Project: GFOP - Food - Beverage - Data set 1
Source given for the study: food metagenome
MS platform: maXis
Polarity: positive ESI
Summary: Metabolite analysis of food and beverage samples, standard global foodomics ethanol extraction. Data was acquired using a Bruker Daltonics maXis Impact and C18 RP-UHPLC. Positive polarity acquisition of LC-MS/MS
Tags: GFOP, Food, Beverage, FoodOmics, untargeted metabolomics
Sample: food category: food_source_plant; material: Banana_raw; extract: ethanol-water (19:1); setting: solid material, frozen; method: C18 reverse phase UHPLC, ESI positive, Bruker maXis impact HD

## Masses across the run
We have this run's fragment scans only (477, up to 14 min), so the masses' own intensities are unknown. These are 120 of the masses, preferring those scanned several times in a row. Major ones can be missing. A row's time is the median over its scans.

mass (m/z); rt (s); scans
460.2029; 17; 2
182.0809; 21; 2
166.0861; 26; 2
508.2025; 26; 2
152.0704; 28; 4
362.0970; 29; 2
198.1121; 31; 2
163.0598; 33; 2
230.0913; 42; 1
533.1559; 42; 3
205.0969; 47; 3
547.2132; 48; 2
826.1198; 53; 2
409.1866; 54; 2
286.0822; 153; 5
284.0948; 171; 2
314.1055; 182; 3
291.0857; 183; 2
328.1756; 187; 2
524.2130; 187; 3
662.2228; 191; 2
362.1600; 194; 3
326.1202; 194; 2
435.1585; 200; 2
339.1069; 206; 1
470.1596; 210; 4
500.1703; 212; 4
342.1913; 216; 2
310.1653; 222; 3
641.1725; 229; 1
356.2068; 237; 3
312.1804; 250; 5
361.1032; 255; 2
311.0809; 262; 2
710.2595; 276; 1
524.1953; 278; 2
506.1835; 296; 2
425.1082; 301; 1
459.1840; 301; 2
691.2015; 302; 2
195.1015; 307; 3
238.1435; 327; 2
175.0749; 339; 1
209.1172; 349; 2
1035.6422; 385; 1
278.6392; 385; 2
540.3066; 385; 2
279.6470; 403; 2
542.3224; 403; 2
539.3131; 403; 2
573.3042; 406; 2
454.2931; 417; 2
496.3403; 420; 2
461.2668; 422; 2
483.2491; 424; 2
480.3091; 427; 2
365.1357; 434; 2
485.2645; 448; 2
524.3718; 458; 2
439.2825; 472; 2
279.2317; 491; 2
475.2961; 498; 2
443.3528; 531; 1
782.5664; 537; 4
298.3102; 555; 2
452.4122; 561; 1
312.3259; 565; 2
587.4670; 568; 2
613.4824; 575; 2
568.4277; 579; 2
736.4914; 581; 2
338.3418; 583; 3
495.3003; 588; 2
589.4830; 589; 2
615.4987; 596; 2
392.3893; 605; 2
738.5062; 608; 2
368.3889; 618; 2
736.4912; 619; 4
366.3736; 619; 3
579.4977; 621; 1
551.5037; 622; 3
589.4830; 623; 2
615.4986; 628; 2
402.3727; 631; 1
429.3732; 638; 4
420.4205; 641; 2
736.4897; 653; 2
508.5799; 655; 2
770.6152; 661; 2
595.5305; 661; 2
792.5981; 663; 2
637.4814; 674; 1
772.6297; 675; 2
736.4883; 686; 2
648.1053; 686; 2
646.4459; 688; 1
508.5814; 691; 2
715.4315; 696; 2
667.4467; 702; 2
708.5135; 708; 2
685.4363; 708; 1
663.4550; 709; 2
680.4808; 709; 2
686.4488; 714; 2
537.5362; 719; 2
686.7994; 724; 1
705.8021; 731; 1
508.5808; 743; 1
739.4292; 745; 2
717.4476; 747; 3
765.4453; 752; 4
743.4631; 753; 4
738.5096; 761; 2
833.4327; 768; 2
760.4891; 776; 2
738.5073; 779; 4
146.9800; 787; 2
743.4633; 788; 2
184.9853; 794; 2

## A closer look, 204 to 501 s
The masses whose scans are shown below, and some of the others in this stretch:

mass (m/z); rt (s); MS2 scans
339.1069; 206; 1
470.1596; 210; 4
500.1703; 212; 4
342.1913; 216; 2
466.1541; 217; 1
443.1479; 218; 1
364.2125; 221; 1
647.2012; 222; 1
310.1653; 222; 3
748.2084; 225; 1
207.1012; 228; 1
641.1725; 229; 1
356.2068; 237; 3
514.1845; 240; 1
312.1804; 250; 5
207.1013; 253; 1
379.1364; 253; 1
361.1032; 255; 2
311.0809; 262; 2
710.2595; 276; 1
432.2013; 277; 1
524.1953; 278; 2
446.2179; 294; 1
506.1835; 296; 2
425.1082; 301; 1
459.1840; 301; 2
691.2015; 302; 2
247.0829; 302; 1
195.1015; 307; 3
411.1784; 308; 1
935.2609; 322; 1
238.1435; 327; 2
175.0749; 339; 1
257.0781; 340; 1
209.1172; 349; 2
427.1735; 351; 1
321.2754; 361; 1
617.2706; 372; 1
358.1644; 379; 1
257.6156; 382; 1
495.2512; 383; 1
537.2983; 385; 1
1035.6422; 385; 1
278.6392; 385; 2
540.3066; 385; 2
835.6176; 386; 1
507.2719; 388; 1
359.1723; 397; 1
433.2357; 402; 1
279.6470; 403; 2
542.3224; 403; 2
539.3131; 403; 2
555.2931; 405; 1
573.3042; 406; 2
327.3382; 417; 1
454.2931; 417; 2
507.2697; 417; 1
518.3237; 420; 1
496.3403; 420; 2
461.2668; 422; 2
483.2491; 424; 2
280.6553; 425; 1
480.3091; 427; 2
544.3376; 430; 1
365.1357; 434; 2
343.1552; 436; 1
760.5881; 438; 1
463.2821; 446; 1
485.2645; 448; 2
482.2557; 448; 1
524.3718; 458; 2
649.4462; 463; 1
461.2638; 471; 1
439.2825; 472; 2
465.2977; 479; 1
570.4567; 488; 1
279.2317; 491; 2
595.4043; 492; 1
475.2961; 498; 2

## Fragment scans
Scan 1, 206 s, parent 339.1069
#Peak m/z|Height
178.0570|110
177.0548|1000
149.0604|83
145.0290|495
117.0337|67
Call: Composition C16H19O8+; not identified further. Class: Cinnamic acids and derivatives.
Peak assignments:
  177.0548 C10H9O3+
  149.0604 C9H9O2+
  145.0290 C9H5O2+
  117.0337 C8H5O+

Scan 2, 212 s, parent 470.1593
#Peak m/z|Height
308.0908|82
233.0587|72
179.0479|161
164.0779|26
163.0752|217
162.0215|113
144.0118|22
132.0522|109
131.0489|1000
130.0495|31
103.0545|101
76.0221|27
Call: Ion C20H28N3O8S+, likely [M+H]+ of C20H27N3O8S; structure open.
Peak assignments:
  179.0479 C5H11N2O3S+
  163.0752 C10H11O2+
  162.0215 C5H8NO3S+
  131.0489 C9H7O+
  103.0545 C8H7+
Possible structures for C20H27N3O8S [M+H]+ (probability):
  0.23 COc1cc(C=CCSCC(NC(=O)CCC(N)C(=O)O)C(=O)NCC(=O)O)ccc1O
  0.05 COc1cc(C=CCNC(CCC(=O)NC(CS)C(=O)NCC(=O)O)C(=O)O)ccc1O (in silico)
  0.72 something else

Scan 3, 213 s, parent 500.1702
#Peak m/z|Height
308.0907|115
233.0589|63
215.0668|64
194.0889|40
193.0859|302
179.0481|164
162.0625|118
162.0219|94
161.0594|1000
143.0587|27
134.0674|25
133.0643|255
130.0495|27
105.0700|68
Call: Ion C21H30N3O9S+, likely [M+H]+ of C21H29N3O9S; structure open. Class: Carboxylic acids and derivatives.
Peak assignments:
  215.0668 C8H11N2O5+
  193.0859 C11H13O3+
  162.0219 C5H8NO3S+
  161.0594 C10H9O2+
  133.0643 C9H9O+
  105.0700 C8H9+
Possible structures for C21H29N3O9S [M+H]+ (probability):
  0.43 S-sinapylglutathione, COc1cc(C=CCSCC(NC(=O)CCC(N)C(=O)O)C(=O)NCC(=O)O)cc(OC)c1O
  0.06 sinapyl-glutathione, COc1cc(C=CCNC(CCC(=O)NC(CS)C(=O)NCC(=O)O)C(=O)O)cc(OC)c1O
  0.51 something else

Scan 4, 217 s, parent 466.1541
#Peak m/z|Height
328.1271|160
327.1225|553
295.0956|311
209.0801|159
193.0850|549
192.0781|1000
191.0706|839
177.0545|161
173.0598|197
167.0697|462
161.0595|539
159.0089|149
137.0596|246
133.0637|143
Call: No formula scored well. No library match.

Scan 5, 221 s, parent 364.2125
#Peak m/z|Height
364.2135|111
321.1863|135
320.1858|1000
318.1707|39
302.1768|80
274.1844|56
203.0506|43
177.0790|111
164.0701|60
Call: Candidate ion formulas, none certain: C20H30NO5+ 0.53. Under C20H30NO5+: fragments: 320.1858 C18H26NO4+, 164.0701 C9H10NO2+. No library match.

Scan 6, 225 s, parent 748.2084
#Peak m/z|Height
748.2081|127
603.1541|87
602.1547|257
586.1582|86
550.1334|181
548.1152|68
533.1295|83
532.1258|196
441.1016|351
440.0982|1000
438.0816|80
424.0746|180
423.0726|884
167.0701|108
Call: Tentative composition C34H38NO18+.
Peak assignments:
  748.2081 C34H38NO18+ (precursor)
  603.1541 C25H31O17+
  550.1334 C28H24NO11+
  532.1258 C18H28O18+•
  440.0982 C22H18NO9+
  438.0816 C22H16NO9+
  423.0726 C22H15O9+
  167.0701 C9H11O3+

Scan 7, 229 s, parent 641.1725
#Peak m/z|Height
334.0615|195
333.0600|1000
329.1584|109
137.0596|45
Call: Composition C28H33O17+; not identified further.
Peak assignments:
  333.0600 C16H13O8+
  329.1584 C16H25O7+
  137.0596 C8H9O2+

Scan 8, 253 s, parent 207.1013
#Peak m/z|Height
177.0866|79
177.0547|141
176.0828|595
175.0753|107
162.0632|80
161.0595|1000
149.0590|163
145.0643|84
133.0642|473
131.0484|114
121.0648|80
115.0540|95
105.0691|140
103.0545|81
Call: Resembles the [M+H-H2O]+ spectrum of 3,4,5-Trimethoxycinnamic acid (COc1cc(C=CC(=O)O)cc(OC)c1OC, m/z 221.0808); the precursor differs by +H2 -O. Ion formula C12H15O3+. Treat the relationship as a lead only.
Peak assignments:
  177.0547 C10H9O3+ loss of C2H6
  176.0828 C11H12O2+•
  175.0753 C11H11O2+ loss of CH4O
  161.0595 C10H9O2+ loss of C2H6O
  149.0590 C9H9O2+ loss of C3H6O
  145.0643 C10H9O+ loss of C2H6O2
  133.0642 C9H9O+ loss of C3H6O2
  131.0484 C9H7O+ loss of C3H8O2
  121.0648 C8H9O+ loss of C4H6O2
  115.0540 C9H7+ loss of C3H8O3
  105.0691 C8H9+
  103.0545 C8H7+

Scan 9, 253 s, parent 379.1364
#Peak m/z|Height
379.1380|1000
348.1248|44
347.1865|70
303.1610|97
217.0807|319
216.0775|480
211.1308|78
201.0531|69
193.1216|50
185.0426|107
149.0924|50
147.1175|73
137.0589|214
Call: By mass alone: 147.1175 C11H15+. No formula scored well. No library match.

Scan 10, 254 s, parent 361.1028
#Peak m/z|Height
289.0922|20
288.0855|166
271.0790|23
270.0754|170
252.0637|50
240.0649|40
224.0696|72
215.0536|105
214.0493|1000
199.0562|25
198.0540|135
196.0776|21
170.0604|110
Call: Tentative composition C17H17N2O7+.
Peak assignments:
  288.0855 C15H14NO5+ loss of C2H3NO2
  270.0754 C15H12NO4+ loss of C2H5NO3
  240.0649 C14H10NO3+
  224.0696 C14H10NO2+
  214.0493 C12H8NO3+
  198.0540 C12H8NO2+
  170.0604 C11H8NO+

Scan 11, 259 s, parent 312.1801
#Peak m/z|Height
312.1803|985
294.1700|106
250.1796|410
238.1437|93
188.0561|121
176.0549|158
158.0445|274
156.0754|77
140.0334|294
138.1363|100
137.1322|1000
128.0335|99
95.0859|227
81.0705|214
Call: Ion C16H26NO5+, likely [M+H]+ of C16H25NO5; structure open.
Peak assignments:
  312.1803 C16H26NO5+ (precursor)
  294.1700 C16H24NO4+ loss of H2O
  250.1796 C15H24NO2+ loss of CH2O3
  238.1437 C13H20NO3+ loss of C3H6O2
  188.0561 C7H10NO5+
  176.0549 C6H10NO5+
  158.0445 C6H8NO4+
  140.0334 C6H6NO3+
  137.1322 C10H17+
  128.0335 C5H6NO3+
  95.0859 C7H11+
  81.0705 C6H9+

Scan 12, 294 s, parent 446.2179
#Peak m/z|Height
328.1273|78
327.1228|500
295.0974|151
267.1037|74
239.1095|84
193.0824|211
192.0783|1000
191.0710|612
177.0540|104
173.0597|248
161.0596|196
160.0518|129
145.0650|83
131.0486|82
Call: Tentative composition C24H32NO7+. This scan alone may not settle the call.
Peak assignments:
  327.1228 C19H19O5+
  192.0783 C11H12O3+•
  191.0710 C11H11O3+
  177.0540 C10H9O3+
  173.0597 C11H9O2+
  161.0596 C10H9O2+
  160.0518 C10H8O2+•
  145.0650 C10H9O+
  131.0486 C9H7O+

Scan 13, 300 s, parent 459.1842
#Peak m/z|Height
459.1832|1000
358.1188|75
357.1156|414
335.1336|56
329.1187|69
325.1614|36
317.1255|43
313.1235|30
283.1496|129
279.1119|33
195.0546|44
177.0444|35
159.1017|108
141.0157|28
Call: Ion C19H32NaO11+, likely [M+Na]+ of C19H32O11; structure open.
Peak assignments:
  459.1832 C19H32NaO11+ (precursor)
  335.1336 C14H23O9+
  329.1187 C13H22NaO8+
  325.1614 C15H26NaO6+
  159.1017 C8H15O3+
  141.0157 C4H6NaO4+

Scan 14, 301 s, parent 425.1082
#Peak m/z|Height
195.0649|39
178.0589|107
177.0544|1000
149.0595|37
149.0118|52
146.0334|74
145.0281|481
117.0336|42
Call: Composition C19H21O11+; not identified further.
Peak assignments:
  177.0544 C10H9O3+
  145.0281 C9H5O2+
  117.0336 C8H5O+

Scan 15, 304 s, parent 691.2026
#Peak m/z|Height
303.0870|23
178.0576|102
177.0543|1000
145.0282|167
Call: Composition C36H35O14+; not identified further.
Peak assignments:
  177.0543 C10H9O3+
  145.0282 C9H5O2+

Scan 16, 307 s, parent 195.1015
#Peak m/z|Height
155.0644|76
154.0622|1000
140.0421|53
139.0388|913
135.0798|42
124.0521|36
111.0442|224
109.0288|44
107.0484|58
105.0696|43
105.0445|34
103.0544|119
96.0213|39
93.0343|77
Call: Composition C11H15O3+; not identified further. Class: Phenols.
Peak assignments:
  154.0622 C8H10O3+•
  139.0388 C7H7O3+ loss of C4H8
  135.0798 C9H11O+ loss of C2H4O2
  111.0442 C6H7O2+ loss of C5H8O
  109.0288 C6H5O2+ loss of C5H10O
  107.0484 C7H7O+ loss of C4H8O2
  105.0696 C8H9+ loss of C3H6O3
  103.0544 C8H7+ loss of C3H8O3
  93.0343 C6H5O+

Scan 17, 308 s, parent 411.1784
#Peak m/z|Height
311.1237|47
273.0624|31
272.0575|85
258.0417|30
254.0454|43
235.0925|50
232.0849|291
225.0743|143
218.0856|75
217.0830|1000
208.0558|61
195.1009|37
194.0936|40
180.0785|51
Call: [2M+Na]+ of C11H14O3; a weak lead is Methoxyeugenol, C=CCc1cc(OC)c(O)c(OC)c1 or something close to it. Another ion of the same compound would help confirm this.
Peak assignments:
  311.1237 C17H20NaO4+
  235.0925 C11H16NaO4+
  232.0849 C15H13NaO+•
  217.0830 C11H14NaO3+

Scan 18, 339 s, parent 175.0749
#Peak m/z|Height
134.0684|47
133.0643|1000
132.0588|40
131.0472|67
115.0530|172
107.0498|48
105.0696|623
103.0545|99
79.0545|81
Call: Composition C11H11O2+; not identified further.
Peak assignments:
  133.0643 C9H9O+ loss of C2H2O
  107.0498 C7H7O+ loss of C4H4O
  105.0696 C8H9+ loss of C3H2O2
  103.0545 C8H7+ loss of C3H4O2
  79.0545 C6H7+ loss of C5H4O2

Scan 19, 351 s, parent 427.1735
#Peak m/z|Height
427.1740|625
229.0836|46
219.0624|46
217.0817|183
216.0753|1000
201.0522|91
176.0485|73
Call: Ion C22H28NaO7+, likely [M+Na]+ of C22H28O7; structure open.
Peak assignments:
  427.1740 C22H28NaO7+ (precursor)
  229.0836 C12H14NaO3+
  219.0624 C10H12NaO4+
  216.0753 C11H13NaO3+•
  201.0522 C10H10NaO3+
Possible structures for C22H28O7 [M+Na]+ (probability):
  0.17 C=CCc1cc(OC)c(OC(C)C(O)c2cc(OC)c(O)c(OC)c2)c(OC)c1
  0.12 C=CCc1cc(OC)c(OC(C)C(O)c2cc(O)c(OC)c(OC)c2)c(OC)c1
  0.71 something else

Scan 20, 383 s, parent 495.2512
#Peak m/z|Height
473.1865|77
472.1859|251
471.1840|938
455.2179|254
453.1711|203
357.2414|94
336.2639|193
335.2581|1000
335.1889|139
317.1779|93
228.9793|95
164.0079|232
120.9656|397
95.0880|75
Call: No formula scored well. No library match.

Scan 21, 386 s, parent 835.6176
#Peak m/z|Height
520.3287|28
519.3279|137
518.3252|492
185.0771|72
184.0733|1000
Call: Tentatively the lipid PC 36:2;O2 (C44H84NO10P, [M+NH4]+).
Peak assignments:
  518.3252 C26H49NO7P+
  184.0733 C5H15NO4P+

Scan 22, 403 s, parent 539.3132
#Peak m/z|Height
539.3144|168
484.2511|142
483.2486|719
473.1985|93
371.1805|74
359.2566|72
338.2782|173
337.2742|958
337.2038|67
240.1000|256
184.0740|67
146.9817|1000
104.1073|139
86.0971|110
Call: Neutral losses: C4H8 to 483.2486. By mass alone: 104.1073 C5H14NO+, 86.0971 C5H12N+. No formula scored well. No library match.

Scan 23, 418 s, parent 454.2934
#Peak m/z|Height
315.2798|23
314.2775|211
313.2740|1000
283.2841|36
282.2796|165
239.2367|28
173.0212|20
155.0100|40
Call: lysophosphatidylethanolamine; LPE 16:0; C21H44NO7P; [M+H]+.
Peak assignments:
  313.2740 C19H37O3+
  282.2796 C18H36NO+

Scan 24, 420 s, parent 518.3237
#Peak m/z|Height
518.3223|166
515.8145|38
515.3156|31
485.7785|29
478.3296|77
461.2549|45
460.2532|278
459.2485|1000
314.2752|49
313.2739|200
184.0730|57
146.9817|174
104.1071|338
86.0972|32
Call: Level 3: C24H50NO7P | [M+Na]+ | LPC 16:0 or isomer. Belongs to lysophosphatidylcholine.
Peak assignments:
  459.2485 C21H41NaO7P+ loss of C3H9N
  313.2739 C19H37O3+
  146.9817 C2H5NaO4P+
  104.1071 C5H14NO+
  86.0972 C5H12N+

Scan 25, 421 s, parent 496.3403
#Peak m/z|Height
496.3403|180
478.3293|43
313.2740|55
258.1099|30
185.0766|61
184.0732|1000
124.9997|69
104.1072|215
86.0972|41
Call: Elutes with scan 24, and together they fit one molecule, C24H50NO7P, as [M+Na]+ there and [M+H]+ here. Fragments are those of a lysophosphatidylcholine. Mass fits LPC 16:0, C24H50NO7P, as [M+H]+.
Peak assignments:
  496.3403 C24H51NO7P+ (precursor)
  478.3293 C24H49NO6P+ loss of H2O
  313.2740 C19H37O3+
  184.0732 C5H15NO4P+
  124.9997 C2H6O4P+
  104.1072 C5H14NO+
  86.0972 C5H12N+

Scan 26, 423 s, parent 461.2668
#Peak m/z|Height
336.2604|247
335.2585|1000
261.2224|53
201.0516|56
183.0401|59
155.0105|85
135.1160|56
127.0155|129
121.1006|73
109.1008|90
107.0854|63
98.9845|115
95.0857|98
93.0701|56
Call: Ion C23H42O7P+, likely [M+H]+ of C23H41O7P; structure open.
Peak assignments:
  335.2585 C21H35O3+
  261.2224 C18H29O+
  201.0516 C5H14O6P+
  155.0105 C3H8O5P+
  135.1160 C10H15+
  127.0155 C2H8O4P+
  121.1006 C9H13+
  109.1008 C8H13+
  107.0854 C8H11+
  98.9845 H4O4P+
  95.0857 C7H11+
  93.0701 C7H9+
Possible structures for C23H41O7P [M+H]+ (probability):
  0.44 CCC=CCC=CCC=CCCCCCCCC(=O)OCC(O)COP(=O)(O)OCC
  0.04 CCC=CCC=CCC=CCCCCCCCC(=O)OC(CO)COP(=O)(O)OCC (in silico)
  0.52 something else

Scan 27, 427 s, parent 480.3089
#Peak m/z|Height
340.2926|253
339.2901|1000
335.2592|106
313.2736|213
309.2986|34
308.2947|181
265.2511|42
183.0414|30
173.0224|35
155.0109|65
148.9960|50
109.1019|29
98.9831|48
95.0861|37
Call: lysophosphatidylethanolamine; LPE 18:1; C23H46NO7P; [M+H]+.
Peak assignments:
  339.2901 C21H39O3+
  335.2592 C21H35O3+
  313.2736 C19H37O3+
  308.2947 C20H38NO+
  265.2511 C18H33O+
  155.0109 C3H8O5P+

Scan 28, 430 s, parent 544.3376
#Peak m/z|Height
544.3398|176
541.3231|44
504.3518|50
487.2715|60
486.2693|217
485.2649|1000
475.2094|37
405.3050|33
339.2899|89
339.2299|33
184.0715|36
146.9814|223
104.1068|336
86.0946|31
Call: [M+Na]+ of C26H52NO7P. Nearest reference: LPC 18:1; the fit is partial.
Peak assignments:
  544.3398 C26H52NNaO7P+ (precursor)
  485.2649 C23H43NaO7P+ loss of C3H9N
  339.2899 C21H39O3+
  146.9814 C2H5NaO4P+
  104.1068 C5H14NO+

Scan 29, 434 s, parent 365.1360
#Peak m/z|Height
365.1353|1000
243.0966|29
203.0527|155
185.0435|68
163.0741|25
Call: Composition C20H22NaO5+; not identified further. Another ion of the same compound would help confirm this.

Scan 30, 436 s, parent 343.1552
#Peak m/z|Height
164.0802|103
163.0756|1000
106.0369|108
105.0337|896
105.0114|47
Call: [M+H]+ of C20H22O5; best candidate, uncertain: Di(propylene glycol) dibenzoate, CC(COCC(C)OC(=O)c1ccccc1)OC(=O)c1ccccc1. Class: Benzene and substituted derivatives.
Peak assignments:
  163.0756 C10H11O2+
  105.0337 C7H5O+
Possible structures for C20H22O5 [M+H]+ (probability):
  0.61 Di(propylene glycol) dibenzoate, CC(COCC(C)OC(=O)c1ccccc1)OC(=O)c1ccccc1
  0.11 2-(2-benzoyloxypropoxy)propyl benzoate, CC(COC(=O)c1ccccc1)OCC(C)OC(=O)c1ccccc1
  0.10 3-(3-benzoyloxypropoxy)propyl benzoate, O=C(OCCCOCCCOC(=O)c1ccccc1)c1ccccc1
  0.09 2-(1-benzoyloxypropan-2-yloxy)propyl benzoate, CC(COC(=O)c1ccccc1)OC(C)COC(=O)c1ccccc1
  0.09 something else

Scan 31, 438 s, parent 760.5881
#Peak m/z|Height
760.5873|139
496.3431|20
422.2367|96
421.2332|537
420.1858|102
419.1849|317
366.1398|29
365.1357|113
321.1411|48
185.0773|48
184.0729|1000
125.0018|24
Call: [M+H]+ of PC 34:1, C42H82NO8P (rule-based lipid annotation).
Peak assignments:
  760.5873 C42H83NO8P+ (precursor)
  421.2332 C20H38O7P+
  365.1357 C15H26O8P+
  184.0729 C5H15NO4P+

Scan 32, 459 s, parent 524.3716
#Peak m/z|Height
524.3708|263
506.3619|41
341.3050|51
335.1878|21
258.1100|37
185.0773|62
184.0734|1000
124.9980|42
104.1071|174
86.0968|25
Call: Lipid: LPC 18:0 (C26H54NO7P, [M+H]+).
Peak assignments:
  524.3708 C26H55NO7P+ (precursor)
  506.3619 C26H53NO6P+ loss of H2O
  341.3050 C21H41O3+
  184.0734 C5H15NO4P+
  104.1071 C5H14NO+

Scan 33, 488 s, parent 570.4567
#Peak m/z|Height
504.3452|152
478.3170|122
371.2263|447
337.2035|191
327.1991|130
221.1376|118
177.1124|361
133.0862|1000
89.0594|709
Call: Ion C29H64NO9+, likely [M+NH4]+ of C29H60O9; structure open. Class: Organooxygen compounds.
Peak assignments:
  371.2263 C16H35O9+
  221.1376 C10H21O5+
  177.1124 C8H17O4+
  133.0862 C6H13O3+
  89.0594 C4H9O2+
Possible structures for C29H60O9 [M+NH4]+ (probability):
  0.26 CCCCCCCCCCCC(C)OCCOCCOCCOCCOCCOCCOCCOCCO
  0.14 CCCCCCCCCCCCCOCCOCCOCCOCCOCCOCCOCCOCCO
  0.04 CCCCCCCCCCC(CC)OCCOCCOCCOCCOCCOCCOCCOCCO (in silico)
  0.03 CCCCCCC(CCCCCC)OCCOCCOCCOCCOCCOCCOCCOCCO (in silico)
  0.53 something else

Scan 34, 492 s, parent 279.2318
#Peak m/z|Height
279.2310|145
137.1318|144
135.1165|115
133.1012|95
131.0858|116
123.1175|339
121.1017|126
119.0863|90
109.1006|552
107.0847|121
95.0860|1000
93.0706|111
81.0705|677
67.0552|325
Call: [M+H]+ of FA 18:3, C18H30O2; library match, given at the level the spectrum supports. (fatty acid).
Peak assignments:
  279.2310 C18H31O2+ (precursor)
  137.1318 C10H17+
  135.1165 C10H15+
  133.1012 C10H13+
  131.0858 C10H11+
  123.1175 C9H15+
  121.1017 C9H13+
  119.0863 C9H11+
  109.1006 C8H13+
  107.0847 C8H11+
  95.0860 C7H11+
  93.0706 C7H9+
  81.0705 C6H9+

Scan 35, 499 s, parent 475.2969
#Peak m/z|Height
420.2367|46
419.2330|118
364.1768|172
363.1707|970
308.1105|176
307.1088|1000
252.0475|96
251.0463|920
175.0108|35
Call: Ion C28H44O4P+, likely [M+H]+ of C28H43O4P; structure open. Class: Organic phosphoric acids and derivatives.
Peak assignments:
  419.2330 C24H36O4P+ loss of C4H8
  363.1707 C20H28O4P+
  307.1088 C16H20O4P+
  251.0463 C12H12O4P+

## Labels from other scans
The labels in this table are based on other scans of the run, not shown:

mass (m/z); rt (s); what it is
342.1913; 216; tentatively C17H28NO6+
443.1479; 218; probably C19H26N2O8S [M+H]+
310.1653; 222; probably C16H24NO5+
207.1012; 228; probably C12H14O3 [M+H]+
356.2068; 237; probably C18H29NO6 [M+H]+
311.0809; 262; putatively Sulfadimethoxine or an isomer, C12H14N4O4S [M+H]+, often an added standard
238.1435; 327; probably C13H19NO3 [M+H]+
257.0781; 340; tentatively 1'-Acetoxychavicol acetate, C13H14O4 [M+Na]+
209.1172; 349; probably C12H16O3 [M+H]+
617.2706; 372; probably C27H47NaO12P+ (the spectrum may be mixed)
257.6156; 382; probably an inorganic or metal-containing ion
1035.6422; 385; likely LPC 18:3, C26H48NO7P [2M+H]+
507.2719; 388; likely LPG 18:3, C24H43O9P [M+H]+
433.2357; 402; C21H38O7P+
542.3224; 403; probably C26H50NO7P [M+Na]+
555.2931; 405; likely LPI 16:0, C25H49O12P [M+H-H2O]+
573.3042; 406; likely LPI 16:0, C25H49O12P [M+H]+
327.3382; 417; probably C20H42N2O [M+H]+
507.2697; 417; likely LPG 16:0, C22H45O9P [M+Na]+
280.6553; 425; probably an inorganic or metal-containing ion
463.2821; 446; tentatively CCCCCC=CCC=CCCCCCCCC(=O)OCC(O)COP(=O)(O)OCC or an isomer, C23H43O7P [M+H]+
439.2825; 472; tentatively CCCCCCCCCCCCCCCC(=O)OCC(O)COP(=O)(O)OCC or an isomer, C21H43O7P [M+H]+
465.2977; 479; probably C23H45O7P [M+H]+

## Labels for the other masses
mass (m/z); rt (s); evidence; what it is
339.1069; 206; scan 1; C16H19O8+
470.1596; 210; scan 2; probably C20H27N3O8S [M+H]+
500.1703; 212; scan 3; probably C21H29N3O9S [M+H]+
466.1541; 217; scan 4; no label
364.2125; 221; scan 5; no label
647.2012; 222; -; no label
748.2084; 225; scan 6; tentatively C34H38NO18+
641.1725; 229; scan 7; C28H33O17+
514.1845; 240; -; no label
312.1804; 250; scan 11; probably C16H25NO5 [M+H]+
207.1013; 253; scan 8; C12H15O3+
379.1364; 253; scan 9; no label
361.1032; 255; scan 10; tentatively C17H17N2O7+
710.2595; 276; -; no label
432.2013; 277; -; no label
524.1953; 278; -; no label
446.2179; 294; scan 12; tentatively C24H32NO7+
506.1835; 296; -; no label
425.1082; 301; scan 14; C19H21O11+
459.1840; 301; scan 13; probably C19H32O11 [M+Na]+
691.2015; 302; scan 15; C36H35O14+
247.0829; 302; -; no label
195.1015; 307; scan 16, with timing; probably [M+H]+ of the molecule that gives 411.1784 (tentatively Methoxyeugenol or an isomer)
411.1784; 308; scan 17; tentatively Methoxyeugenol or an isomer, C11H14O3 [2M+Na]+
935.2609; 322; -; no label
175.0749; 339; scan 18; C11H11O2+
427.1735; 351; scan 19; probably C22H28O7 [M+Na]+
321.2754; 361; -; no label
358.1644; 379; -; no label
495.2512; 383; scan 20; no label
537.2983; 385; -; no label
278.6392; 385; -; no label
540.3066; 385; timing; probably [M+Na]+ of the molecule that gives 1035.6422 (likely LPC 18:3)
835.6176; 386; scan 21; tentatively PC 36:2;O2, C44H84NO10P [M+NH4]+
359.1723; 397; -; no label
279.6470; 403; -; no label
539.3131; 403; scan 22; no label
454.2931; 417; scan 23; LPE 16:0, C21H44NO7P [M+H]+
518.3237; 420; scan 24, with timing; probably [M+Na]+ of the molecule that gives 496.3403 (LPC 16:0)
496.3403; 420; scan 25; LPC 16:0, C24H50NO7P [M+H]+
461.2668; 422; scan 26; probably C23H41O7P [M+H]+
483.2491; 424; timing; probably [M+Na]+ of the molecule that gives 461.2668 (C23H41O7P)
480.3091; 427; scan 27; LPE 18:1, C23H46NO7P [M+H]+
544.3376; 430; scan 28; tentatively LPC 18:1 or an isomer, C26H52NO7P [M+Na]+
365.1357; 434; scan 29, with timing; probably [M+Na]+ of the molecule that gives 343.1552 (tentatively Di(propylene glycol) dibenzoate), usually a lab contaminant
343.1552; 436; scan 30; tentatively Di(propylene glycol) dibenzoate, C20H22O5 [M+H]+, usually a lab contaminant
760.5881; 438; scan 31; PC 34:1, C42H82NO8P [M+H]+
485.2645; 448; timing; probably [M+Na]+ of the molecule that gives 463.2821 (tentatively CCCCCC=CCC=CCCCCCCCC(=O)OCC(O)COP(=O)(O)OCC or an isomer)
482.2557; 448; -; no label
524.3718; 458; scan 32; LPC 18:0, C26H54NO7P [M+H]+
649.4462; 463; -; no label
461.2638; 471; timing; probably [M+Na]+ of the molecule that gives 439.2825 (tentatively CCCCCCCCCCCCCCCC(=O)OCC(O)COP(=O)(O)OCC or an isomer)
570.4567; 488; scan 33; probably C29H60O9 [M+NH4]+
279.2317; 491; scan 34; putatively FA 18:3, C18H30O2 [M+H]+
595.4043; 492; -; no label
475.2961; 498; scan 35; probably C28H43O4P [M+H]+

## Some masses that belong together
- At 308 s, 2 masses probably come from one molecule, tentatively Methoxyeugenol or an isomer (C11H14O3): 411.1784 [2M+Na]+ and 195.1015 [M+H]+.
- At 385 s, 2 masses probably come from one molecule, likely LPC 18:3 (C26H48NO7P): 1035.6422 [2M+H]+ and 540.3066 [M+Na]+.
- At 420 s, 2 masses probably come from one molecule, LPC 16:0 (C24H50NO7P): 496.3403 [M+H]+ and 518.3237 [M+Na]+.
- At 422 s, 2 masses probably come from one molecule, C23H41O7P: 461.2668 [M+H]+ and 483.2491 [M+Na]+.
- At 436 s, 2 masses probably come from one molecule, tentatively Di(propylene glycol) dibenzoate (C20H22O5), usually a lab contaminant: 343.1552 [M+H]+ and 365.1357 [M+Na]+.
- At 446 s, 2 masses probably come from one molecule, tentatively CCCCCC=CCC=CCCCCCCCC(=O)OCC(O)COP(=O)(O)OCC or an isomer (C23H43O7P): 463.2821 [M+H]+ and 485.2645 [M+Na]+.
- At 472 s, 2 masses probably come from one molecule, tentatively CCCCCCCCCCCCCCCC(=O)OCC(O)COP(=O)(O)OCC or an isomer (C21H43O7P): 439.2825 [M+H]+ and 461.2638 [M+Na]+.